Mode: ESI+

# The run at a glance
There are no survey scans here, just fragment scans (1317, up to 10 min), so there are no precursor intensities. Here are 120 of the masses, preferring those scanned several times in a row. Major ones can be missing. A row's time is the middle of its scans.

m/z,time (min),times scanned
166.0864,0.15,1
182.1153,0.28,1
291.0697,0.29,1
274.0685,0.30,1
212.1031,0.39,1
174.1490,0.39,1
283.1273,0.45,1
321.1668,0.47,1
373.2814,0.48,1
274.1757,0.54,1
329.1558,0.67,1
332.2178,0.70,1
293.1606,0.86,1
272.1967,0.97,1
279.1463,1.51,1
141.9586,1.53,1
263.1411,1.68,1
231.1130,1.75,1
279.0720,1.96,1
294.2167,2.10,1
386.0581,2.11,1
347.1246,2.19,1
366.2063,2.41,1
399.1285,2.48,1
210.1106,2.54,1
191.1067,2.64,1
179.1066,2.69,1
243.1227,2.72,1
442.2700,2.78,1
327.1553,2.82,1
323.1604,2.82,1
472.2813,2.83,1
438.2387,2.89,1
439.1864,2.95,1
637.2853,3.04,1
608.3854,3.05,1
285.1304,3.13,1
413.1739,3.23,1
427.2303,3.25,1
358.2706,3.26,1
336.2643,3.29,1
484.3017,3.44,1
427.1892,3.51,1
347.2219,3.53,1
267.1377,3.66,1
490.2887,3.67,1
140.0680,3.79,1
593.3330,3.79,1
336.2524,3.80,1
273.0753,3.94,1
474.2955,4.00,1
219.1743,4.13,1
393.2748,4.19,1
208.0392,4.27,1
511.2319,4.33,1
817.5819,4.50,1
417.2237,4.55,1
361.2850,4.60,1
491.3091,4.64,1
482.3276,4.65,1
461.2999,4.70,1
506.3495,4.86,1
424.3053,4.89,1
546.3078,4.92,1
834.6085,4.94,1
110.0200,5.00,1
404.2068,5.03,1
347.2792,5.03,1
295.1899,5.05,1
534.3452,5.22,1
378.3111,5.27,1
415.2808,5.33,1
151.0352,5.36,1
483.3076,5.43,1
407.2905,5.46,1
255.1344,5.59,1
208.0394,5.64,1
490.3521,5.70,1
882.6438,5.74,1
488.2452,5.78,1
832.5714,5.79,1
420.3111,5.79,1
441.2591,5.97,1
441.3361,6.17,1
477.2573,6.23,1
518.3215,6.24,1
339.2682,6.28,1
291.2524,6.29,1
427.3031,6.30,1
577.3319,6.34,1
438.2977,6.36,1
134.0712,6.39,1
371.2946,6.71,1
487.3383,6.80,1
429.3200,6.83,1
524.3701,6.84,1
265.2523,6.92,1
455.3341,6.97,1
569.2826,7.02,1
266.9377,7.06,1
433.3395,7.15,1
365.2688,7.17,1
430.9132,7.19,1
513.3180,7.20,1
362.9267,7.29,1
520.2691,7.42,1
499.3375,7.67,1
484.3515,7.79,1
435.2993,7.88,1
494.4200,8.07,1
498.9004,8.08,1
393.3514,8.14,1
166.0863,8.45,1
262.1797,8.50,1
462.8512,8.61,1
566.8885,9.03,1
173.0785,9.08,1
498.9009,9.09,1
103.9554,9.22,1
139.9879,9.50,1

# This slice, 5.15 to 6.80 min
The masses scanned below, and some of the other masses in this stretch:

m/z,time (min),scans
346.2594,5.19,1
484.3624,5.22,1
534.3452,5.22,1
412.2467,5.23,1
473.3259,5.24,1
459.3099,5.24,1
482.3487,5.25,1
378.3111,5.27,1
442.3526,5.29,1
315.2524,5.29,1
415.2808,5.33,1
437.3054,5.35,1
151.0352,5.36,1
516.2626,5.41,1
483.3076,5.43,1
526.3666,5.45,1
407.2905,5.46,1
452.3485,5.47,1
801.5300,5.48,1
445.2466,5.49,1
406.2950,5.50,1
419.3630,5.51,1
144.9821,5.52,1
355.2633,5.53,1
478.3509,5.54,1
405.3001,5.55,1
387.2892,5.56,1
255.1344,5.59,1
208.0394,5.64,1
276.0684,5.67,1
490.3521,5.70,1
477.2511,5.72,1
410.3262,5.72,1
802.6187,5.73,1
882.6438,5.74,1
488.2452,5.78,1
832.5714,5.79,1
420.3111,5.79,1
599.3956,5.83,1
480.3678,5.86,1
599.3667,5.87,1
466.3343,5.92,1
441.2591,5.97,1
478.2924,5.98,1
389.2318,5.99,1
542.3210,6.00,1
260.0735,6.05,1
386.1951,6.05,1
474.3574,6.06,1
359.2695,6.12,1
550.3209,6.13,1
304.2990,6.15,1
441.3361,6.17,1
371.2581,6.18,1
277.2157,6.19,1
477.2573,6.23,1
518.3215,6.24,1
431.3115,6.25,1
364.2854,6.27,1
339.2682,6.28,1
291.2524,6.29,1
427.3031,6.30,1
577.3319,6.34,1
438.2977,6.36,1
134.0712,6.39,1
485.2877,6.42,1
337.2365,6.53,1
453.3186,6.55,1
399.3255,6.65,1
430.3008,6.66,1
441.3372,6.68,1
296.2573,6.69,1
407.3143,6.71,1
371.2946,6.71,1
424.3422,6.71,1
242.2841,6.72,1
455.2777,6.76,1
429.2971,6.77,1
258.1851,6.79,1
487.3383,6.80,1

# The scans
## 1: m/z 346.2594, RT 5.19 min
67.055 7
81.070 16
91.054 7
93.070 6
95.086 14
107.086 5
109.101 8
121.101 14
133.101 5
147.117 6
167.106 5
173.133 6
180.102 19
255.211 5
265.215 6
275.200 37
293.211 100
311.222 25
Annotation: Likely formula C18H32O5 ([M+NH4]+, ion C18H36NO5+). (p = 0.95). Class: Fatty Acyls.
Annotated peaks:
- 311.222 C18H31O4+ (H2O + NH3 lost)
- 293.211 C18H29O3+ (2 H2O + NH3 lost)
- 275.200 C18H27O2+
- 265.215 C17H29O2+
- 180.102 C10H14NO2+
- 173.133 C13H17+
- 167.106 C10H15O2+
- 147.117 C11H15+
- 133.101 C10H13+
- 121.101 C9H13+
- 109.101 C8H13+
- 107.086 C8H11+
- 95.086 C7H11+
- 93.070 C7H9+
- 91.054 C7H7+
- 81.070 C6H9+
- 67.055 C5H7+

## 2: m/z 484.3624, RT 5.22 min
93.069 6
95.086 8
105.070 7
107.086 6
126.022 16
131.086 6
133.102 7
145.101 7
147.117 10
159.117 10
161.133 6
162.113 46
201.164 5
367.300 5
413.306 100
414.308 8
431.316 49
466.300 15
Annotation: The ion is C27H50NO6+. (p = 1.00). Class: Steroids and steroid derivatives.
Annotated peaks:
- 431.316 C27H43O4+ (2 H2O + NH3 lost)
- 413.306 C27H41O3+
- 367.300 C26H39O+
- 201.164 C15H21+
- 162.113 C7H16NO3+
- 161.133 C12H17+
- 159.117 C12H15+
- 147.117 C11H15+
- 145.101 C11H13+
- 133.102 C10H13+
- 131.086 C10H11+
- 107.086 C8H11+
- 105.070 C8H9+
- 95.086 C7H11+
- 93.069 C7H9+

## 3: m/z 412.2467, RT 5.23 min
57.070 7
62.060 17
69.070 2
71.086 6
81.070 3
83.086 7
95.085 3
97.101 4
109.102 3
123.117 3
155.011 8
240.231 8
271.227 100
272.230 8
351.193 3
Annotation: Lipid: LPE 13:0 (C18H38NO7P, [M+H]+). Branching and the place of the chain on the backbone are not determined.
Annotated peaks:
- 271.227 C16H31O3+
- 240.231 C15H30NO+
- 155.011 C3H8O5P+
- 83.086 C6H11+
- 71.086 C5H11+
- 62.060 C2H8NO+
- 57.070 C4H9+

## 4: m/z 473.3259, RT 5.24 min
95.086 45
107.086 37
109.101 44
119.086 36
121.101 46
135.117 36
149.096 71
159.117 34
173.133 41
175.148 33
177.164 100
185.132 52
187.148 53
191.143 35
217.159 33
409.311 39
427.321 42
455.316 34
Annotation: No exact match. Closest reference: Platanic acid, CC(=O)C1CCC2(C(=O)O)CCC3(C)C(CCC4C5(C)CCC(O)C(C)(C)C5CCC43C)C12 ([M+H]+ 459.3469), shifted by +13.9793 (+O -H2). Ion C29H45O5+, neutral C29H44O5. Most simply CH2 oxidized to a carbonyl, position undetermined. Treat the relationship as a lead only.
Annotated peaks:
- 455.316 C29H43O4+ (H2O lost)
- 427.321 C28H43O3+ (CH2O2 lost)
- 409.311 C28H41O2+ (CH2O2 + H2O lost)
- 217.159 C15H21O+
- 191.143 C13H19O+
- 187.148 C14H19+
- 185.132 C14H17+
- 177.164 C13H21+
- 175.148 C13H19+
- 173.133 C13H17+
- 159.117 C12H15+
- 149.096 C10H13O+
- 135.117 C10H15+
- 121.101 C9H13+
- 119.086 C9H11+
- 109.101 C8H13+
- 107.086 C8H11+
- 95.086 C7H11+

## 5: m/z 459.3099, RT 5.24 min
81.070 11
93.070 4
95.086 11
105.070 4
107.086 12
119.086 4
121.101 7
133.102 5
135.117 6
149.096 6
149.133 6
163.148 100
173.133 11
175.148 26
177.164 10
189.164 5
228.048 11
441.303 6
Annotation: The ion is C28H43O5+. (p = 0.99).
Annotated peaks:
- 189.164 C14H21+
- 177.164 C13H21+
- 175.148 C13H19+
- 173.133 C13H17+
- 163.148 C12H19+
- 149.133 C11H17+
- 149.096 C10H13O+
- 135.117 C10H15+
- 133.102 C10H13+
- 121.101 C9H13+
- 119.086 C9H11+
- 107.086 C8H11+
- 105.070 C8H9+
- 95.086 C7H11+
- 81.070 C6H9+

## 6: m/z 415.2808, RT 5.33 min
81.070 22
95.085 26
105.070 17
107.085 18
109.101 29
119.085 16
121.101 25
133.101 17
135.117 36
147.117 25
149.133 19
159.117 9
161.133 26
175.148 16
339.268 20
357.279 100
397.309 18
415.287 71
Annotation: Formula C24H40O4, ion [M+Na]+. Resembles Deoxycholic acid (CC(CCC(=O)O)C1CCC2C3CCC4CC(O)CCC4(C)C3CC(O)C12C) but not peak for peak; possibly an isomer. The isomer CC(CCC(=O)O)C1CCC2C3CCC4C(O)C(O)CCC4(C)C3CCC12C fits about as well. Compound class: Steroids and steroid derivatives.
Annotated peaks:
- 415.287 C24H40NaO4+ precursor
- 357.279 C24H37O2+
- 175.148 C13H19+
- 161.133 C12H17+
- 159.117 C12H15+
- 149.133 C11H17+
- 147.117 C11H15+
- 135.117 C10H15+
- 133.101 C10H13+
- 121.101 C9H13+
- 119.085 C9H11+
- 109.101 C8H13+
- 107.085 C8H11+
- 105.070 C8H9+
- 95.085 C7H11+
- 81.070 C6H9+

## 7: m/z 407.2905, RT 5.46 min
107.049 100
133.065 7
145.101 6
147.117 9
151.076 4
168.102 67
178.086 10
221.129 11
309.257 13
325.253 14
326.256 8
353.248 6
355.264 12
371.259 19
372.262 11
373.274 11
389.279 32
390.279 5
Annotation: Tentative composition C23H39N2O4+. (p = 0.80).
Annotated peaks:
- 389.279 C23H37N2O3+ (H2O lost)
- 221.129 C12H17N2O2+
- 178.086 C10H12NO2+
- 168.102 C9H14NO2+
- 151.076 C9H11O2+
- 147.117 C11H15+
- 145.101 C11H13+
- 133.065 C9H9O+
- 107.049 C7H7O+

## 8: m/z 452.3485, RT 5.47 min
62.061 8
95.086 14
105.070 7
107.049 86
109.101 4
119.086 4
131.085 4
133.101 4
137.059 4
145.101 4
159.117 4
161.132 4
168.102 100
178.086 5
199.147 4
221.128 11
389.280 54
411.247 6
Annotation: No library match. Ranked ion formulas (unconfirmed): C25H46N3O4+ 0.63; C23H51NO5P+ 0.10. If right, neutral C25H45N3O4, [M+H]+. Under C25H46N3O4+: fragments: 389.280 C23H37N2O3+, 221.128 C12H17N2O2+, 178.086 C10H12NO2+, 168.102 C9H14NO2+, 161.132 C12H17+, 145.101 C11H13+, 131.085 C10H11+, 119.086 C9H11+, 107.049 C7H7O+, 105.070 C8H9+, 95.086 C7H11+, 62.061 C2H8NO+.

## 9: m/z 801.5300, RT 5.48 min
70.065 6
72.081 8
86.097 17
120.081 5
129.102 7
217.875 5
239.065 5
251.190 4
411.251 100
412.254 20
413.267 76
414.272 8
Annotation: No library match. No confident formula. Fragments with one fitting formula: 120.081 C8H10N+, 86.097 C5H12N+, 72.081 C4H10N+, 70.065 C4H8N+. Commonly read as 86.097 (leucine or isoleucine immonium), though other structures fit.

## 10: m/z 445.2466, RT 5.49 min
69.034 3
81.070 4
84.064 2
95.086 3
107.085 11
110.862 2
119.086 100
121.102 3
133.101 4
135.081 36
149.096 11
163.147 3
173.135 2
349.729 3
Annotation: Tentative composition C23H38KN2O4+. Another ion of the same compound would help confirm this. (p = 0.76).
Annotated peaks:
- 149.096 C10H13O+
- 135.081 C9H11O+
- 119.086 C9H11+
- 107.085 C8H11+

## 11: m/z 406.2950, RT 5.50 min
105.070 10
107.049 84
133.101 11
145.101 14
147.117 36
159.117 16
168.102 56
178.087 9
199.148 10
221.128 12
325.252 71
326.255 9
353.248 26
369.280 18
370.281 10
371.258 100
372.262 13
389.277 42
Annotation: Tentative composition C24H40NO4+. (p = 0.84). Class: Steroids and steroid derivatives.
Annotated peaks:
- 371.258 C24H35O3+ (H2O + NH3 lost)
- 353.248 C24H33O2+ (2 H2O + NH3 lost)
- 325.252 C23H33O+
- 199.148 C15H19+
- 178.087 C10H12NO2+
- 168.102 C9H14NO2+
- 159.117 C12H15+
- 147.117 C11H15+
- 145.101 C11H13+
- 133.101 C10H13+
- 107.049 C7H7O+
- 105.070 C8H9+

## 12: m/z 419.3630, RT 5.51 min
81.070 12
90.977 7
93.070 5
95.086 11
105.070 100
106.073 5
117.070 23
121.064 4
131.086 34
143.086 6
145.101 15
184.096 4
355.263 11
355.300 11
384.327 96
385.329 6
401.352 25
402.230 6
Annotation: Likely formula C26H46N2O2 ([M+H]+, ion C26H47N2O2+). (p = 0.83).
Annotated peaks:
- 401.352 C26H45N2O+ (H2O lost)
- 384.327 C26H42NO+ (H2O + NH3 lost)
- 355.300 C25H39O+
- 145.101 C11H13+
- 143.086 C11H11+
- 131.086 C10H11+
- 121.064 C8H9O+
- 117.070 C9H9+
- 105.070 C8H9+
- 95.086 C7H11+
- 93.070 C7H9+
- 81.070 C6H9+

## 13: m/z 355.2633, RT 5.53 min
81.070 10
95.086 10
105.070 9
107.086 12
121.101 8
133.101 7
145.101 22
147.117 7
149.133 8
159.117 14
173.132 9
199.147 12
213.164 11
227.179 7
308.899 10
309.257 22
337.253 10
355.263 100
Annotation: The ion is C24H35O2+. (p = 1.00). Class: Steroids and steroid derivatives.
Annotated peaks:
- 355.263 C24H35O2+ precursor
- 337.253 C24H33O+ (H2O lost)
- 309.257 C23H33+ (CH2O2 lost)
- 227.179 C17H23+
- 213.164 C16H21+
- 199.147 C15H19+
- 173.132 C13H17+
- 159.117 C12H15+
- 149.133 C11H17+
- 147.117 C11H15+
- 145.101 C11H13+
- 133.101 C10H13+
- 121.101 C9H13+
- 107.086 C8H11+
- 105.070 C8H9+
- 95.086 C7H11+
- 81.070 C6H9+

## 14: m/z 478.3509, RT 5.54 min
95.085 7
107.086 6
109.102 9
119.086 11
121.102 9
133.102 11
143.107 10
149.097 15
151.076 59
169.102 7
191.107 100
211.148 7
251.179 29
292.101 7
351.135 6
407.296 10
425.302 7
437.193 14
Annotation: Likely formula C28H44O5 ([M+NH4]+, ion C28H48NO5+). (p = 0.96). Class: Prenol lipids.
Annotated peaks:
- 407.296 C28H39O2+
- 251.179 C19H23+
- 211.148 C16H19+
- 191.107 C12H15O2+
- 151.076 C9H11O2+
- 149.097 C10H13O+
- 143.107 C8H15O2+
- 133.102 C10H13+
- 121.102 C9H13+
- 119.086 C9H11+
- 109.102 C8H13+
- 107.086 C8H11+
- 95.085 C7H11+

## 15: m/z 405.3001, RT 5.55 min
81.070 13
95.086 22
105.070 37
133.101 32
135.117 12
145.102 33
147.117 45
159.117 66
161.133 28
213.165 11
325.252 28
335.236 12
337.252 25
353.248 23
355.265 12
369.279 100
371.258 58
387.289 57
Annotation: [M+H]+ of C25H40O4; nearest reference OC1CCC2(C)C(C1)C(=O)CC1C2CCC2(C)C(C(C)CCC(=O)OC)CCC12, or a close isomer. (Lipids and lipid-like molecules > Steroids and steroid derivatives).
Annotated peaks:
- 387.289 C25H39O3+ (H2O lost)
- 369.279 C25H37O2+ (2 H2O lost)
- 355.265 C24H35O2+
- 337.252 C24H33O+
- 213.165 C16H21+
- 161.133 C12H17+
- 159.117 C12H15+
- 147.117 C11H15+
- 145.102 C11H13+
- 135.117 C10H15+
- 133.101 C10H13+
- 105.070 C8H9+
- 95.086 C7H11+
- 81.070 C6H9+

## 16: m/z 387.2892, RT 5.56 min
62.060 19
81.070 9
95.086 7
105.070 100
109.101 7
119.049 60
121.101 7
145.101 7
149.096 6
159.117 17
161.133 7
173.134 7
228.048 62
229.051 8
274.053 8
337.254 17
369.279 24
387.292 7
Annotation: Comes out with scan 15, and the two masses fit one molecule, C25H40O4, as [M+H]+ there and [M+H-H2O]+ here. So this ion is probably C25H39O3+.
Chance of each structure:
- 23% COC(=O)CCC(C)C1CCC2C3=CCC4CC(=O)CCC4(C)C3CCC21C as [M+H]+
- 20% COC(=O)CCC(C)C1CCC2C3CC(=O)C4CC=CCC4(C)C3CCC12C as [M+H]+
- 4% COC(=O)CCC(C)C1CCC2C3CC(=O)C4CC(O)CCC4(C)C3CCC12C as [M+H-H2O]+
- 3% COC(=O)CCC(C)C1CCC2C3C(=O)CC4CC=CCC4(C)C3CCC12C as [M+H]+
- 50% none of these
Annotated peaks:
- 387.292 C25H39O3+ precursor
- 369.279 C25H37O2+ (H2O lost)
- 337.254 C24H33O+
- 173.134 C13H17+
- 161.133 C12H17+
- 159.117 C12H15+
- 149.096 C10H13O+
- 145.101 C11H13+
- 121.101 C9H13+
- 119.049 C8H7O+
- 109.101 C8H13+
- 105.070 C8H9+
- 95.086 C7H11+
- 81.070 C6H9+

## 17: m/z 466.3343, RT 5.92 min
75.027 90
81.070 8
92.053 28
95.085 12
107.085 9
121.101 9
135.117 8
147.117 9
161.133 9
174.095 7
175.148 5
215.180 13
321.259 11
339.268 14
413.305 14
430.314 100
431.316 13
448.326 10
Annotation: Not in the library, but it fragments like Met-HDCA (CSCCC(NC(=O)CCC(C)C1CCC2C3CC(O)C4CC(O)CCC4(C)C3CCC12C)C(=O)O) offset by -58.0055 = -C2H2O2. Formula C27H47NO3S, [M+H]+. The formula is firmer than the structure.
Annotated peaks:
- 448.326 C27H46NO2S+ (H2O lost)
- 430.314 C27H44NOS+ (2 H2O lost)
- 339.268 C24H35O+
- 321.259 C24H33+
- 215.180 C16H23+
- 175.148 C13H19+
- 174.095 C8H16NOS+
- 161.133 C12H17+
- 147.117 C11H15+
- 135.117 C10H15+
- 121.101 C9H13+
- 107.085 C8H11+
- 95.085 C7H11+
- 92.053 C3H10NS+
- 81.070 C6H9+
- 75.027 C3H7S+

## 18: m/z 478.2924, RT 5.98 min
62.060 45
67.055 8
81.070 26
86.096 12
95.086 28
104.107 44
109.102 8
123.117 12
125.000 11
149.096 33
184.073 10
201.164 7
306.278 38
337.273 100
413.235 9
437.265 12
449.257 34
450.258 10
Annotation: The ion is C23H45NO7P+. (p = 0.99). Class: Glycerophospholipids.
Annotated peaks:
- 437.265 C21H42O7P+ (C2H3N lost)
- 337.273 C21H37O3+
- 306.278 C20H36NO+
- 201.164 C15H21+
- 184.073 C5H15NO4P+
- 149.096 C10H13O+
- 125.000 C2H6O4P+
- 123.117 C9H15+
- 109.102 C8H13+
- 104.107 C5H14NO+
- 95.086 C7H11+
- 86.096 C5H12N+
- 81.070 C6H9+
- 67.055 C5H7+
- 62.060 C2H8NO+

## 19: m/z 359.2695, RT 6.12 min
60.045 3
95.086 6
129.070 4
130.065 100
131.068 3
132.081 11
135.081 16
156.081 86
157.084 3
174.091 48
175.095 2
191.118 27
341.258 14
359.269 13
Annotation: Likely formula C22H34N2O2 ([M+H]+, ion C22H35N2O2+). (p = 0.98).
Chance of each structure for C22H34N2O2 [M+H]+:
- 21% CCCCCCCCCCC(=O)NC(CO)Cc1c[nH]c2ccccc12 (in silico)
- 79% none of these
Annotated peaks:
- 359.269 C22H35N2O2+ precursor
- 341.258 C22H33N2O+ (H2O lost)
- 191.118 C11H15N2O+
- 174.091 C11H12NO+
- 156.081 C11H10N+
- 135.081 C9H11O+
- 132.081 C9H10N+
- 130.065 C9H8N+
- 95.086 C7H11+

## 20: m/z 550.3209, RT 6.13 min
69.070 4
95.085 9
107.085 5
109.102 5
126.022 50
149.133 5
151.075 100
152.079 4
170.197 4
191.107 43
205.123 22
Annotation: The ion is C30H48NO6S+. (p = 0.93). Class: Prenol lipids.
Annotated peaks:
- 205.123 C13H17O2+
- 191.107 C12H15O2+
- 151.075 C9H11O2+
- 149.133 C11H17+
- 126.022 C2H8NO3S+
- 109.102 C8H13+
- 107.085 C8H11+
- 95.085 C7H11+
- 69.070 C5H9+

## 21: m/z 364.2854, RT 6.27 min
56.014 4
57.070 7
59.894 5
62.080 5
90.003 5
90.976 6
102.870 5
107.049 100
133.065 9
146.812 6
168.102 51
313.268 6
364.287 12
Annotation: Likely formula C22H37NO3 ([M+H]+, ion C22H38NO3+). (p = 0.97).
Chance of each structure for C22H37NO3 [M+H]+:
- 23% CCCCCCCCCCCCC(=O)NC(CO)Cc1ccc(O)cc1 (in silico)
- 77% none of these
Annotated peaks:
- 364.287 C22H38NO3+ precursor
- 168.102 C9H14NO2+
- 133.065 C9H9O+
- 107.049 C7H7O+
- 57.070 C4H9+
- 56.014 C2H2NO+

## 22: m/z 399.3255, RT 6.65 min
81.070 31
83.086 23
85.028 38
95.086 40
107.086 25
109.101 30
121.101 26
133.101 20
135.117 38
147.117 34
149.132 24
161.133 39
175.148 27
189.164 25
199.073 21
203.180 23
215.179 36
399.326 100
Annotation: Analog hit: ChenoDeoxyCholic acid | CC(CCC(=O)O)C1CCC2C3C(O)CC4CC(O)CCC4(C)C3CCC12C | [M+H-2H2O]+ | delta +42.0470 | +C3H6. Ion formula C27H43O2+. The formula is firmer than the structure.
Annotated peaks:
- 399.326 C27H43O2+ precursor
- 215.179 C16H23+
- 203.180 C15H23+
- 189.164 C14H21+
- 175.148 C13H19+
- 161.133 C12H17+
- 149.132 C11H17+
- 147.117 C11H15+
- 135.117 C10H15+
- 133.101 C10H13+
- 121.101 C9H13+
- 109.101 C8H13+
- 107.086 C8H11+
- 95.086 C7H11+
- 83.086 C6H11+
- 81.070 C6H9+

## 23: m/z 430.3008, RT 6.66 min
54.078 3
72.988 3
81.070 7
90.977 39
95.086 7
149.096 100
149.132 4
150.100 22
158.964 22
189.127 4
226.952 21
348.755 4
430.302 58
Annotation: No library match. No confident formula. Fragments with one fitting formula: 149.096 C10H13O+, 95.086 C7H11+, 81.070 C6H9+.

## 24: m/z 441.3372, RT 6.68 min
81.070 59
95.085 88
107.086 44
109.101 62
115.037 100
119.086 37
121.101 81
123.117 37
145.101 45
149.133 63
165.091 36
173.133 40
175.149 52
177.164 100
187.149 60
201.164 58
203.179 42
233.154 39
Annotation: The ion is C29H45O3+. (p = 1.00).
Annotated peaks:
- 233.154 C15H21O2+
- 203.179 C15H23+
- 201.164 C15H21+
- 187.149 C14H19+
- 177.164 C13H21+
- 175.149 C13H19+
- 173.133 C13H17+
- 165.091 C10H13O2+
- 149.133 C11H17+
- 145.101 C11H13+
- 123.117 C9H15+
- 121.101 C9H13+
- 119.086 C9H11+
- 109.101 C8H13+
- 107.086 C8H11+
- 95.085 C7H11+
- 81.070 C6H9+

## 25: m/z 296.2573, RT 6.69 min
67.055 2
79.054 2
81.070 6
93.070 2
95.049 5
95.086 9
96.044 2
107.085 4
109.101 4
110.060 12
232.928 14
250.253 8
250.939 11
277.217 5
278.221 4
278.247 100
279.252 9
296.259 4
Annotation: The ion is C18H34NO2+. (p = 0.99).
Annotated peaks:
- 296.259 C18H34NO2+ precursor
- 278.247 C18H32NO+ (H2O lost)
- 250.253 C17H32N+ (CH2O2 lost)
- 110.060 C6H8NO+
- 109.101 C8H13+
- 95.086 C7H11+
- 95.049 C6H7O+
- 81.070 C6H9+

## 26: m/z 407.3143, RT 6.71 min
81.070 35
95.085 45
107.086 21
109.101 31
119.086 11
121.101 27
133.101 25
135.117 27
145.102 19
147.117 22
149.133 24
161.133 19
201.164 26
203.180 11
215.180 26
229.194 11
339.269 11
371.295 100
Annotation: Formula C25H42O4, ion [M+H]+. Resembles Methyl Deoxycholate (COC(=O)CCC(C)C1CCC2C3CCC4CC(O)CCC4(C)C3CC(O)C12C) but not peak for peak; possibly an isomer.
Annotated peaks:
- 371.295 C25H39O2+ (2 H2O lost)
- 339.269 C24H35O+
- 229.194 C17H25+
- 215.180 C16H23+
- 203.180 C15H23+
- 201.164 C15H21+
- 161.133 C12H17+
- 149.133 C11H17+
- 147.117 C11H15+
- 145.102 C11H13+
- 135.117 C10H15+
- 133.101 C10H13+
- 121.101 C9H13+
- 119.086 C9H11+
- 109.101 C8H13+
- 107.086 C8H11+
- 95.085 C7H11+
- 81.070 C6H9+

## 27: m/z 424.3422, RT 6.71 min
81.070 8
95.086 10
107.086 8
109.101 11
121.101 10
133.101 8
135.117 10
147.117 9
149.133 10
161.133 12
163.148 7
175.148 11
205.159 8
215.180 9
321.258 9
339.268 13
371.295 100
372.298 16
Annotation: Comes out with scan 26, and together they fit one molecule, C25H42O4, as [M+H]+ there and [M+NH4]+ here. Likely Methyl Deoxycholate, COC(=O)CCC(C)C1CCC2C3CCC4CC(O)CCC4(C)C3CC(O)C12C or a close isomer (C25H42O4, [M+NH4]+). (p = 0.87).
Chance of each structure for C25H42O4 [M+NH4]+:
- 38% Methyl Deoxycholate, COC(=O)CCC(C)C1CCC2C3CCC4CC(O)CCC4(C)C3CC(O)C12C
- 8% COC(=O)CCC(C)C1CCC2C3C(O)CC4CC(O)CCC4(C)C3CCC12C
- 4% COC(=O)CCC(C)C1CCC2C3CC(O)C4CC(O)CCC4(C)C3CCC12C
- 3% COC(=O)CCC(C)C1CCC2C3CCC4CC(O)CCC4(C)C3C(O)CC12C
- 47% none of these
Annotated peaks:
- 371.295 C25H39O2+ (2 H2O + NH3 lost)
- 339.268 C24H35O+
- 321.258 C24H33+
- 215.180 C16H23+
- 205.159 C14H21O+
- 175.148 C13H19+
- 163.148 C12H19+
- 161.133 C12H17+
- 149.133 C11H17+
- 147.117 C11H15+
- 135.117 C10H15+
- 133.101 C10H13+
- 121.101 C9H13+
- 109.101 C8H13+
- 107.086 C8H11+
- 95.086 C7H11+
- 81.070 C6H9+

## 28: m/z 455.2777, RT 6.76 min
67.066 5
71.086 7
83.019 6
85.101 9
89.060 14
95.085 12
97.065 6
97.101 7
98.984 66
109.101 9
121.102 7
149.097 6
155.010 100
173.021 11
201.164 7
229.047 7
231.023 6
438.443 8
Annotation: Likely formula C21H43O8P ([M+H]+, ion C21H44O8P+). (p = 0.93). Class: Glycerophospholipids.
Annotated peaks:
- 229.047 C6H14O7P+
- 201.164 C15H21+
- 173.021 C3H10O6P+
- 155.010 C3H8O5P+
- 149.097 C10H13O+
- 121.102 C9H13+
- 109.101 C8H13+
- 98.984 H4O4P+
- 97.101 C7H13+
- 97.065 C6H9O+
- 95.085 C7H11+
- 89.060 C4H9O2+
- 85.101 C6H13+
- 71.086 C5H11+

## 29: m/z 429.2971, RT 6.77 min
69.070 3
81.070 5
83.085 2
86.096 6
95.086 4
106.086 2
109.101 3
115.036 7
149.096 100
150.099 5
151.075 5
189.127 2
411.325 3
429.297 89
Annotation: Comes out with scan 27, and the two masses fit one molecule, C25H42O4, as [M+NH4]+ there and [M+Na]+ here. So this ion is probably C25H42NaO4+.
Annotated peaks:
- 429.297 C25H42NaO4+ precursor
- 151.075 C9H11O2+
- 149.096 C10H13O+
- 115.036 C3H8NaO3+
- 95.086 C7H11+
- 81.070 C6H9+

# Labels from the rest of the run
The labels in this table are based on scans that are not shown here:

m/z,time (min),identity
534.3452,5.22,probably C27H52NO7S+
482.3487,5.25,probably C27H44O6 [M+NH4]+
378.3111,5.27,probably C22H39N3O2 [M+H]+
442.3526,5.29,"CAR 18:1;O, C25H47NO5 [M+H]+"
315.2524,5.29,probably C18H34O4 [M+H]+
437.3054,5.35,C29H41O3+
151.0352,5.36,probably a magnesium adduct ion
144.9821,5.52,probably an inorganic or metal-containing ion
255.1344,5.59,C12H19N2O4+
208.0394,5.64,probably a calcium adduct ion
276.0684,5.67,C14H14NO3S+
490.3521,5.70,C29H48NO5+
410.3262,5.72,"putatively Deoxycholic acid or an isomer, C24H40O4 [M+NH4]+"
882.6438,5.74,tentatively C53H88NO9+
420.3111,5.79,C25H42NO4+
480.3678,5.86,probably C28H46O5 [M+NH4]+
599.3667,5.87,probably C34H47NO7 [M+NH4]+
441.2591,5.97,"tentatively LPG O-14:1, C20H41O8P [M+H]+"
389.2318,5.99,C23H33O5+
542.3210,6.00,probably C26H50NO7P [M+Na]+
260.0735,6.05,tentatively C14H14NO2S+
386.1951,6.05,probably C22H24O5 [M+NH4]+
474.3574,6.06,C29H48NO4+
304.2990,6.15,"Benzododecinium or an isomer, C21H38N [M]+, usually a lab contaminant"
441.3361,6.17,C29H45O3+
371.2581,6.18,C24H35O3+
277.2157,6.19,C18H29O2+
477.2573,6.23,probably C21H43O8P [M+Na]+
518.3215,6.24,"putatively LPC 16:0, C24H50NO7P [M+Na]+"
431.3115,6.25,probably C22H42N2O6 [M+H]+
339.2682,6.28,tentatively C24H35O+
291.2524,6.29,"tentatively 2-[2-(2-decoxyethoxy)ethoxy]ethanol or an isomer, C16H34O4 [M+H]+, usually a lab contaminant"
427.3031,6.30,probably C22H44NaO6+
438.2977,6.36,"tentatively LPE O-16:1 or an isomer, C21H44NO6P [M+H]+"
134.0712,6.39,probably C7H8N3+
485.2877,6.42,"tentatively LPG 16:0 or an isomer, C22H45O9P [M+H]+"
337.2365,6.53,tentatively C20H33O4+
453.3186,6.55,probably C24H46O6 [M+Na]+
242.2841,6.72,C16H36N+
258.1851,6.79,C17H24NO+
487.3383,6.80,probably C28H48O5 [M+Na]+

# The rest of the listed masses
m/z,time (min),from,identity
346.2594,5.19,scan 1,probably C18H32O5 [M+NH4]+
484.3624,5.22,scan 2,C27H50NO6+
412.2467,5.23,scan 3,"LPE 13:0, C18H38NO7P [M+H]+"
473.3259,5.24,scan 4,probably C29H44O5 [M+H]+
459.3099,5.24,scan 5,C28H43O5+
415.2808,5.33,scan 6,"tentatively Deoxycholic acid or an isomer, C24H40O4 [M+Na]+"
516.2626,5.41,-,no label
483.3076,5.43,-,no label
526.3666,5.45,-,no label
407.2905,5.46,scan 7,tentatively C23H39N2O4+
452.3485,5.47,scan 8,no label
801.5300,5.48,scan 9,no label
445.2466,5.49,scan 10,tentatively C23H38KN2O4+
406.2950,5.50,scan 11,tentatively C24H40NO4+
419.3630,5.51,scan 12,probably C26H46N2O2 [M+H]+
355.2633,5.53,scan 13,C24H35O2+
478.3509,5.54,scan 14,probably C28H44O5 [M+NH4]+
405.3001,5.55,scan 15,"tentatively COC(=O)CCC(C)C1CCC2C3CC(=O)C4CC(O)CCC4(C)C3CCC12C or an isomer, C25H40O4 [M+H]+"
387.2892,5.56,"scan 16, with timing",probably [M+H-H2O]+ of the molecule that gives 405.3001 (C25H40O4)
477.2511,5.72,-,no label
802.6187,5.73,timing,probably [2M+NH4]+ of the molecule that gives 410.3262 (putatively Deoxycholic acid or an isomer)
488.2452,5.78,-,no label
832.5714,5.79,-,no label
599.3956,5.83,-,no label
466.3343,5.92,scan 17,probably C27H47NO3S [M+H]+
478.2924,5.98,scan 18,C23H45NO7P+
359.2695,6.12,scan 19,probably C22H34N2O2 [M+H]+
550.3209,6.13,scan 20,C30H48NO6S+
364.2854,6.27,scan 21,probably C22H37NO3 [M+H]+
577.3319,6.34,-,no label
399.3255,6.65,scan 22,C27H43O2+
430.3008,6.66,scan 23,no label
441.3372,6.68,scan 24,C29H45O3+
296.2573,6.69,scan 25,C18H34NO2+
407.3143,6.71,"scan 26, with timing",probably [M+H]+ of the molecule that gives 424.3422 (likely Methyl Deoxycholate or an isomer)
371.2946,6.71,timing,probably [M+H-2H2O]+ of the molecule that gives 424.3422 (likely Methyl Deoxycholate or an isomer)
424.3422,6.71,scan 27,"likely Methyl Deoxycholate or an isomer, C25H42O4 [M+NH4]+"
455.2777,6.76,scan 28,probably C21H43O8P [M+H]+
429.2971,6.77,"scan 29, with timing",probably [M+Na]+ of the molecule that gives 424.3422 (likely Methyl Deoxycholate or an isomer)

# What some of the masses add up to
- At 5.55 min, 2 masses probably come from one molecule, tentatively COC(=O)CCC(C)C1CCC2C3CC(=O)C4CC(O)CCC4(C)C3CCC12C or an isomer (C25H40O4): 405.3001 [M+H]+ and 387.2892 [M+H-H2O]+.
- At 5.72 min, 2 masses probably come from one molecule, putatively Deoxycholic acid or an isomer (C24H40O4): 410.3262 [M+NH4]+ and 802.6187 [2M+NH4]+.
- At 6.71 min, 4 masses probably come from one molecule, likely Methyl Deoxycholate or an isomer (C25H42O4): 424.3422 [M+NH4]+, 407.3143 [M+H]+, 429.2971 [M+Na]+ and 371.2946 [M+H-2H2O]+.